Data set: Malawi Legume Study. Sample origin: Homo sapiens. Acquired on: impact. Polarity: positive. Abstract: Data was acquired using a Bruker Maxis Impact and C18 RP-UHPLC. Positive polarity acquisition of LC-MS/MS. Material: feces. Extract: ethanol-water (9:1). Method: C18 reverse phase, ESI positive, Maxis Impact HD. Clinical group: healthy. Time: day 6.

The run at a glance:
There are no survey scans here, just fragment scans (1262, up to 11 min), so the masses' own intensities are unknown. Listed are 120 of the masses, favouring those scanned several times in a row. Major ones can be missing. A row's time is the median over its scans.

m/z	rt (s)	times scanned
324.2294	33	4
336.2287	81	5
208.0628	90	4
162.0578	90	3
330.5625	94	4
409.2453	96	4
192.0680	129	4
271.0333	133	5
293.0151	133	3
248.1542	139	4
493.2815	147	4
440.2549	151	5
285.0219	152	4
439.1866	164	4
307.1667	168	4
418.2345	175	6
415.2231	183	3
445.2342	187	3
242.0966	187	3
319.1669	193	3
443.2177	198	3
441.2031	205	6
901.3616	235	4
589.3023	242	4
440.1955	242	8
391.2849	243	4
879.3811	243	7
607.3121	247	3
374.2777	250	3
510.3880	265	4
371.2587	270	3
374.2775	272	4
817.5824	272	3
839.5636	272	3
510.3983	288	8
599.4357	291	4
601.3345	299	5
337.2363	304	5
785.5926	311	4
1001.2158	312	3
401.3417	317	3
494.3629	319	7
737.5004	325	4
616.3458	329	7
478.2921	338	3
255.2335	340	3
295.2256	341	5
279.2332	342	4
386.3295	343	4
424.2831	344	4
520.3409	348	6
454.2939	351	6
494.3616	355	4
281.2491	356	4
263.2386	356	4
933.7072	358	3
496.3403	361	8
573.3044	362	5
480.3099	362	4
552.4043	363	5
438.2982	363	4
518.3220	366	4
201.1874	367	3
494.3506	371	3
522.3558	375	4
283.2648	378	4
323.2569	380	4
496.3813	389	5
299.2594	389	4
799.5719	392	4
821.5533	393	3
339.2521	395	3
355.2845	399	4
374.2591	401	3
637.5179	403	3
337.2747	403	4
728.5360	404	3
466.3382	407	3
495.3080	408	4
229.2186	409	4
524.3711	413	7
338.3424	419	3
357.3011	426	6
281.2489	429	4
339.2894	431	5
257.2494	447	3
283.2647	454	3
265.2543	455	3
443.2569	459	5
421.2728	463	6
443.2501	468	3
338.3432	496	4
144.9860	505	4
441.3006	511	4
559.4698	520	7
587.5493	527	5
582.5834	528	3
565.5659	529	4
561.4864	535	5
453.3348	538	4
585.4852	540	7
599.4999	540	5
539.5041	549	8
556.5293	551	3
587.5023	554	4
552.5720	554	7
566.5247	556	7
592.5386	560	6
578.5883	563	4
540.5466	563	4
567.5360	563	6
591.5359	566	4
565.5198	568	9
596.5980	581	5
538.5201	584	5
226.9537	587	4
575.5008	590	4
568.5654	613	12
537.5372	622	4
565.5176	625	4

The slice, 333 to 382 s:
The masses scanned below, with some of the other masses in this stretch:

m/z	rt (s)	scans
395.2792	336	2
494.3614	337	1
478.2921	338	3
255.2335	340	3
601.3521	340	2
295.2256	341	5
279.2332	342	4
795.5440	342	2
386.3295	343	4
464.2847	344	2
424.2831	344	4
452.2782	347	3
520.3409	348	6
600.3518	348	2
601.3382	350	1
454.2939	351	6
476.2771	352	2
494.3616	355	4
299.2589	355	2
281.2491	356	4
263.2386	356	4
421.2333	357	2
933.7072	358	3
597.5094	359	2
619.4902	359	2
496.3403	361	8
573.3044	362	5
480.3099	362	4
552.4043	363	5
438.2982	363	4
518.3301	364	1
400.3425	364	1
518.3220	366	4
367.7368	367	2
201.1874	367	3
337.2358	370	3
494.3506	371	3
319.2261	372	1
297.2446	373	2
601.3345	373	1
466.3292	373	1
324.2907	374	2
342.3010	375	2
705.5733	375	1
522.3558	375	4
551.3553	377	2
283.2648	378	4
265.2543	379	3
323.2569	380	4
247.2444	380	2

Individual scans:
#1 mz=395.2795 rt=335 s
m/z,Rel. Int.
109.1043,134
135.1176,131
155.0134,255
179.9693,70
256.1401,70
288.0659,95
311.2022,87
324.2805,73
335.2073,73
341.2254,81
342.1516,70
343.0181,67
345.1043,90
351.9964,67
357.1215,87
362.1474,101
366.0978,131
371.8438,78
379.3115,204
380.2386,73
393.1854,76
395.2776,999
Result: Tentative composition C23H39O5+.

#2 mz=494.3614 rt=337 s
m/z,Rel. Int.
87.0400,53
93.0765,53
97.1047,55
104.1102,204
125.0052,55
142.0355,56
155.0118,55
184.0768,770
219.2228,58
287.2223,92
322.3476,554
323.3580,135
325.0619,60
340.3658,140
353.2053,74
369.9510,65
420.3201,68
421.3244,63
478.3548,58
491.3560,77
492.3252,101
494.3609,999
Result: Tentative composition C25H53NO6P+.

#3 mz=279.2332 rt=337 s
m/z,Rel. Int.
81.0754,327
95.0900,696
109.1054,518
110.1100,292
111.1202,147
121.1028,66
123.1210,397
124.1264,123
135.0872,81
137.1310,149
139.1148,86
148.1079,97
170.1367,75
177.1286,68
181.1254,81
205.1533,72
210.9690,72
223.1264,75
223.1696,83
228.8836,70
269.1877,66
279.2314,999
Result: Tentative composition C18H31O2+. Some main peaks are unassigned, so the spectrum may be mixed.

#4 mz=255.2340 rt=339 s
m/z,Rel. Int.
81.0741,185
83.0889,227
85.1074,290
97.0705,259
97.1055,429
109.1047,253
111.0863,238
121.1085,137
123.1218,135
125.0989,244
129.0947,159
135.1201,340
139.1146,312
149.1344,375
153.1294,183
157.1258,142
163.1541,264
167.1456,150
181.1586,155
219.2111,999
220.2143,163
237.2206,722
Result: Ion formula C16H31O2+; adduct and structure open. Some main peaks are unassigned, so the spectrum may be mixed.

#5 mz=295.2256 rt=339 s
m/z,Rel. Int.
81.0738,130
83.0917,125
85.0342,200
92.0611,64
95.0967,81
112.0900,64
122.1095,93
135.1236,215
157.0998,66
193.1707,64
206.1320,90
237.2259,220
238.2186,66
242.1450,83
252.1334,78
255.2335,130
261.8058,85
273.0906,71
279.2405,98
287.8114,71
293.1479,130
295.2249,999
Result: Tentative composition C18H31O3+. This scan alone may not settle the call.

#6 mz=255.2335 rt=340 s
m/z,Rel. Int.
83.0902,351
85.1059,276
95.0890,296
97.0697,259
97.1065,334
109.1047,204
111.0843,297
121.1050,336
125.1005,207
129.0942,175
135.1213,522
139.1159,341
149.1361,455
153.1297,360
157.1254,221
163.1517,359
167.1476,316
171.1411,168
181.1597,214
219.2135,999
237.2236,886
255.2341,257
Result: Tentative composition C16H31O2+. Some main peaks are unassigned, so the spectrum may be mixed.

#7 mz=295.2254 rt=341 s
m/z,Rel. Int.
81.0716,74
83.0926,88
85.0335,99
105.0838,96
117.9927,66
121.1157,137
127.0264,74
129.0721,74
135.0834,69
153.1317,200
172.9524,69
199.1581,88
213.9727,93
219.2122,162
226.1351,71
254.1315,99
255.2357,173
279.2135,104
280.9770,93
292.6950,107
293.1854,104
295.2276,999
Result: Tentative composition C18H31O3+. This scan alone may not settle the call.

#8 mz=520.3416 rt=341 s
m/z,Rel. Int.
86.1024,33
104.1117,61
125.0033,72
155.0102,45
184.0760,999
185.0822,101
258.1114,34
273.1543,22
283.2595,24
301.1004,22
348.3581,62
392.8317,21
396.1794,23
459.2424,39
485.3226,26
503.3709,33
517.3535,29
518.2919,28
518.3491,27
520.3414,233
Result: Tentatively the lipid LPC 18:2 (C26H50NO7P, [M+H]+).
Peak formulas, by exact mass: 155.0102 C3H8O5P+; 184.0760 C12H10NO+; 520.3414 precursor

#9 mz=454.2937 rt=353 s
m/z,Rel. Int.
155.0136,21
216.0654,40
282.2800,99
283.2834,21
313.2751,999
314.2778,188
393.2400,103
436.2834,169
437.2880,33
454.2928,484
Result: Fragments are those of a lysophosphatidylethanolamine. Mass fits LPE 16:0, C21H44NO7P, as [M+H]+. Branching and the place of the chain on the backbone are not determined.
Peak formulas, by exact mass: 282.2800 C18H36NO+ loss of C3H9O6P; 313.2751 C19H37O3+ loss of C2H8NO4P; 393.2400 C19H38O6P+ loss of C2H7NO; 436.2834 C21H43NO6P+ loss of H2O

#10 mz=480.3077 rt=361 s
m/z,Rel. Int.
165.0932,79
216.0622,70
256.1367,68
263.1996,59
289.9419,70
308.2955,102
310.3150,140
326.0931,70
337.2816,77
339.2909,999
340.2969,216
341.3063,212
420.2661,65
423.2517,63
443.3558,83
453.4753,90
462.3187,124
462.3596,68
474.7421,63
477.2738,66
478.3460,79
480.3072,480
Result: [M+H]+ of LPE 18:1, C23H46NO7P (rule-based lipid annotation). Double-bond position and branching are not determined.
Peak formulas, by exact mass: 216.0622 C5H15NO6P+; 263.1996 C17H27O2+; 308.2955 C20H38NO+ loss of C3H9O6P; 339.2909 C21H39O3+ loss of C2H8NO4P; 341.3063 C21H41O3+ loss of C2H6NO4P; 423.2517 C20H40O7P+ loss of C3H7N; 480.3072 precursor

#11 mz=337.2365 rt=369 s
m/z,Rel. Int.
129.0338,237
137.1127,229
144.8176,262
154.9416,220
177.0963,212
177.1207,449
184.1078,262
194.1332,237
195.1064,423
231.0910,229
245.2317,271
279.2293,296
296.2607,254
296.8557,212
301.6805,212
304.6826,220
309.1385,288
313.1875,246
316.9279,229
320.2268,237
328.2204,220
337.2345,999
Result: Tentative composition C20H33O4+. This scan alone may not settle the call.

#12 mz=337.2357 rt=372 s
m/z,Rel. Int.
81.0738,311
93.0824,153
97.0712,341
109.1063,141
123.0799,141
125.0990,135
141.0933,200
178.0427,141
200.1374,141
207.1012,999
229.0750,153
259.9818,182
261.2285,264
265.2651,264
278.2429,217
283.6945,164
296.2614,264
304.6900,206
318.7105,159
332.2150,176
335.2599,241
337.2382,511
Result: Tentative composition C20H33O4+. This scan alone may not settle the call.

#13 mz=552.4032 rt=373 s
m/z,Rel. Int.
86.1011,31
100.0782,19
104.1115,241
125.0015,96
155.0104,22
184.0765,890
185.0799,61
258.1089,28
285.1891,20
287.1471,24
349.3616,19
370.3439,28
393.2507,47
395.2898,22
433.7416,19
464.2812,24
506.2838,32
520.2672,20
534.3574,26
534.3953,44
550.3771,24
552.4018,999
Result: C28H59NO7P+; most likely C28H58NO7P as [M+H]+. No structure assigned.
Peak formulas, by exact mass: 184.0765 C12H10NO+; 534.3953 C28H57NO6P+ loss of H2O; 552.4018 precursor

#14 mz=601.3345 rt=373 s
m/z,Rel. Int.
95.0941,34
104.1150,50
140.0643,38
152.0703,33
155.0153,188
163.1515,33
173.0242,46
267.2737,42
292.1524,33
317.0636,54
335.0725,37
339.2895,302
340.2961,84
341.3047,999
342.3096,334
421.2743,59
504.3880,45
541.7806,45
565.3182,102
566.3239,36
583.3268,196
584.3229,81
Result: Likely the lipid LPI 18:0 (C27H53O12P, [M+H]+).
Peak formulas, by exact mass: 339.2895 C21H39O3+; 341.3047 C21H41O3+; 421.2743 C21H42O6P+ loss of C6H12O6; 583.3268 C27H52O11P+ loss of H2O

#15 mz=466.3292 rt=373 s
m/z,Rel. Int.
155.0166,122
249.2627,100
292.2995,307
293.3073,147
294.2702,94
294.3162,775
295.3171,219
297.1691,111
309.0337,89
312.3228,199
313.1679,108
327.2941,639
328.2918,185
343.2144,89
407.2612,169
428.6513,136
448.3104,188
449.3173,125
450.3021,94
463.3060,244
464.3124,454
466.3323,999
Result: Tentative composition C23H49NO6P+.

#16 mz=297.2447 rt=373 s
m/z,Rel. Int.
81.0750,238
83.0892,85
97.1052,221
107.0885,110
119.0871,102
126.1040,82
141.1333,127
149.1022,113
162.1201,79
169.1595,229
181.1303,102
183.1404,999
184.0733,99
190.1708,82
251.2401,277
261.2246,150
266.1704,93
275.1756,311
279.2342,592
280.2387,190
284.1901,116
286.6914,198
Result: Ion formula C18H33O3+; adduct and structure open. This scan alone may not settle the call. Some main peaks are unassigned, so the spectrum may be mixed.

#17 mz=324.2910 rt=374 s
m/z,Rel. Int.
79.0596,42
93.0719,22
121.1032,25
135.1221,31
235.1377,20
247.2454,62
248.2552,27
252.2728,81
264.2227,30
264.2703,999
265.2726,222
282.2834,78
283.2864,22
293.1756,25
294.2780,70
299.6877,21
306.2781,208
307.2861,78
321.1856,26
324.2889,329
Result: Ion formula C20H38NO2+; adduct and structure open. This scan alone may not settle the call.
Peak formulas, by exact mass: 264.2703 C18H34N+ loss of C2H4O2; 294.2780 C19H36NO+ loss of CH2O; 306.2781 C20H36NO+ loss of H2O; 324.2889 precursor

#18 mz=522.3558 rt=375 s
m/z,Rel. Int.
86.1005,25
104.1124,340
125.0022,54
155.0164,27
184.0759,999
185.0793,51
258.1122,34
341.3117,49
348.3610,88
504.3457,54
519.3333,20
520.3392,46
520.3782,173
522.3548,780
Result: Ion formula C26H53NO7P+; adduct and structure open. This scan alone may not settle the call.
Peak formulas, by exact mass: 184.0759 C12H10NO+; 348.3610 C24H46N+ loss of C2H7O7P; 504.3457 C26H51NO6P+ loss of H2O; 522.3548 precursor

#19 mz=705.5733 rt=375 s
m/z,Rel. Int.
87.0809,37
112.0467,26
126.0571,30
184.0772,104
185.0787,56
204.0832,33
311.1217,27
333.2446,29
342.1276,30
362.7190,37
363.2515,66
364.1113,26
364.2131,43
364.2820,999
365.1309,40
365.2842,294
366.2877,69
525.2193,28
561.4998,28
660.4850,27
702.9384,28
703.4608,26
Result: Tentative composition C40H78N2NaO6+.
Peak formulas, by exact mass: 184.0772 C12H10NO+; 185.0787 C7H14NaO4+

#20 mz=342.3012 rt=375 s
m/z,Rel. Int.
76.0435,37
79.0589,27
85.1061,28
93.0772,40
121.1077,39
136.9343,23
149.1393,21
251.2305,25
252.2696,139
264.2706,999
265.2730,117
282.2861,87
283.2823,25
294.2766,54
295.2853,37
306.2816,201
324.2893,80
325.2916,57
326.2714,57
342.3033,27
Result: Tentatively the lipid Cer 20:1;O2 (C20H39NO3, [M+H]+). This scan alone may not settle the call.
Peak formulas, by exact mass: 252.2696 C17H34N+ loss of C3H6O3; 264.2706 C18H34N+ loss of C2H6O3; 306.2816 C20H36NO+ loss of 2 H2O; 324.2893 C20H38NO2+ loss of H2O; 326.2714 C19H36NO3+ loss of CH4; 342.3033 precursor

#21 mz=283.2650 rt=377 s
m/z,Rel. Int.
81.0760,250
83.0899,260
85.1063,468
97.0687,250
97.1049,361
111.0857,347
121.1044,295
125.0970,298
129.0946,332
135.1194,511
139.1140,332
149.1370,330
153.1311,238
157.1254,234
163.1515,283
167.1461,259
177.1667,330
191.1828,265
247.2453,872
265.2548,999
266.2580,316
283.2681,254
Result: Ion formula C18H35O2+; adduct and structure open. This scan alone may not settle the call. Some main peaks are unassigned, so the spectrum may be mixed.

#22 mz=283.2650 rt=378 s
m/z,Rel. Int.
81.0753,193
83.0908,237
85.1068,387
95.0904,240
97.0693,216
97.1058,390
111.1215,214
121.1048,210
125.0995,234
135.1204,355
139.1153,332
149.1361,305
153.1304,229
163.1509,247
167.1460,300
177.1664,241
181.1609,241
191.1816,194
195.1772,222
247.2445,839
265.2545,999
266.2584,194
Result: Ion formula C18H35O2+; adduct and structure open. This scan alone may not settle the call. Some main peaks are unassigned, so the spectrum may be mixed.

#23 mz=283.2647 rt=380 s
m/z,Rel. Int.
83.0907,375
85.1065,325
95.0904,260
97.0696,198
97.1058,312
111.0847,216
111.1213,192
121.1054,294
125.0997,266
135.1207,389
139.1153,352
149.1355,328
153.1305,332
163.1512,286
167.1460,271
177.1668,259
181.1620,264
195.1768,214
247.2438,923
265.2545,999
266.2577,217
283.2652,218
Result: Likely the lipid FA 18:1 (C18H34O2, [M+H]+). Some main peaks are unassigned, so the spectrum may be mixed.

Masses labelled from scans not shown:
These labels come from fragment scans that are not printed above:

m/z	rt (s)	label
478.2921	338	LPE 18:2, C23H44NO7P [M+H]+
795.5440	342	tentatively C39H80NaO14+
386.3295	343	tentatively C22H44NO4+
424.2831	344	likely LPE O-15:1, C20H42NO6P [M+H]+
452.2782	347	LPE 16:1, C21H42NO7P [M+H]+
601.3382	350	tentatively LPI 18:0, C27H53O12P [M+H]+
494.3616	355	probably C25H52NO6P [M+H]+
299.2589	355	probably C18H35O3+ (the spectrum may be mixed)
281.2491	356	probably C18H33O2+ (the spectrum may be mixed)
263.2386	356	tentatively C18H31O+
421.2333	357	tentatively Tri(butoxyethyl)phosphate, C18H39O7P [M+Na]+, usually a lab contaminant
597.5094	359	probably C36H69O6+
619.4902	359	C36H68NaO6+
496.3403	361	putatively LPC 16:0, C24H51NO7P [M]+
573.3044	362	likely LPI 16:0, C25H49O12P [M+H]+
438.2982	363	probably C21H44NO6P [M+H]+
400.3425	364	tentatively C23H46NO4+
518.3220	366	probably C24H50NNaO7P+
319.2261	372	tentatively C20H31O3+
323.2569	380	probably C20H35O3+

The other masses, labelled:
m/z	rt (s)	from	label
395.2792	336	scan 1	tentatively C23H39O5+
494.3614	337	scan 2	tentatively C25H53NO6P+
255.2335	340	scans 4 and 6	probably C16H31O2+ (the spectrum may be mixed)
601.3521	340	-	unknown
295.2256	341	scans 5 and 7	tentatively C18H31O3+
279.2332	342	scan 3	tentatively C18H31O2+ (the spectrum may be mixed)
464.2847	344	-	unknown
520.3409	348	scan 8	tentatively LPC 18:2, C26H50NO7P [M+H]+
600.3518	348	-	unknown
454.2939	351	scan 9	LPE 16:0, C21H44NO7P [M+H]+
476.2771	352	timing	probably [M+Na]+ of the molecule that gives 454.2939 (LPE 16:0)
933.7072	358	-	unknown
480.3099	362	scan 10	LPE 18:1, C23H46NO7P [M+H]+
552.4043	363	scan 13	probably C28H58NO7P [M+H]+
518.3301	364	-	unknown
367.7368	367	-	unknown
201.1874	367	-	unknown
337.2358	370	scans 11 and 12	tentatively C20H33O4+
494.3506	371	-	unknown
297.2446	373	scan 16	probably C18H33O3+ (the spectrum may be mixed)
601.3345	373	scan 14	likely LPI 18:0, C27H53O12P [M+H]+
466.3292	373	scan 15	tentatively C23H49NO6P+
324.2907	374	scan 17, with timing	probably [M+H-H2O]+ of the molecule that gives 342.3010 (tentatively Cer 20:1;O2)
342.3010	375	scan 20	tentatively Cer 20:1;O2, C20H39NO3 [M+H]+
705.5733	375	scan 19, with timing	probably [2M+Na]+ of the molecule that gives 342.3010 (tentatively Cer 20:1;O2)
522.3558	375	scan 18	probably C26H53NO7P+
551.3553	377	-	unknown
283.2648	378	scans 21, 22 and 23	likely FA 18:1, C18H34O2 [M+H]+ (the spectrum may be mixed)
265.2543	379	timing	probably [M+H-H2O]+ of the molecule that gives 283.2648 (likely FA 18:1)
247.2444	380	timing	probably [M+H-2H2O]+ of the molecule that gives 283.2648 (likely FA 18:1)

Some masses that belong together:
- At 351 s, 2 masses probably come from one molecule, LPE 16:0 (C21H44NO7P): 454.2939 [M+H]+ and 476.2771 [M+Na]+.
- At 375 s, 3 masses probably come from one molecule, tentatively Cer 20:1;O2 (C20H39NO3): 342.3010 [M+H]+, 324.2907 [M+H-H2O]+ and 705.5733 [2M+Na]+.
- At 378 s, 3 masses probably come from one molecule, likely FA 18:1 (C18H34O2): 283.2648 [M+H]+, 265.2543 [M+H-H2O]+ and 247.2444 [M+H-2H2O]+.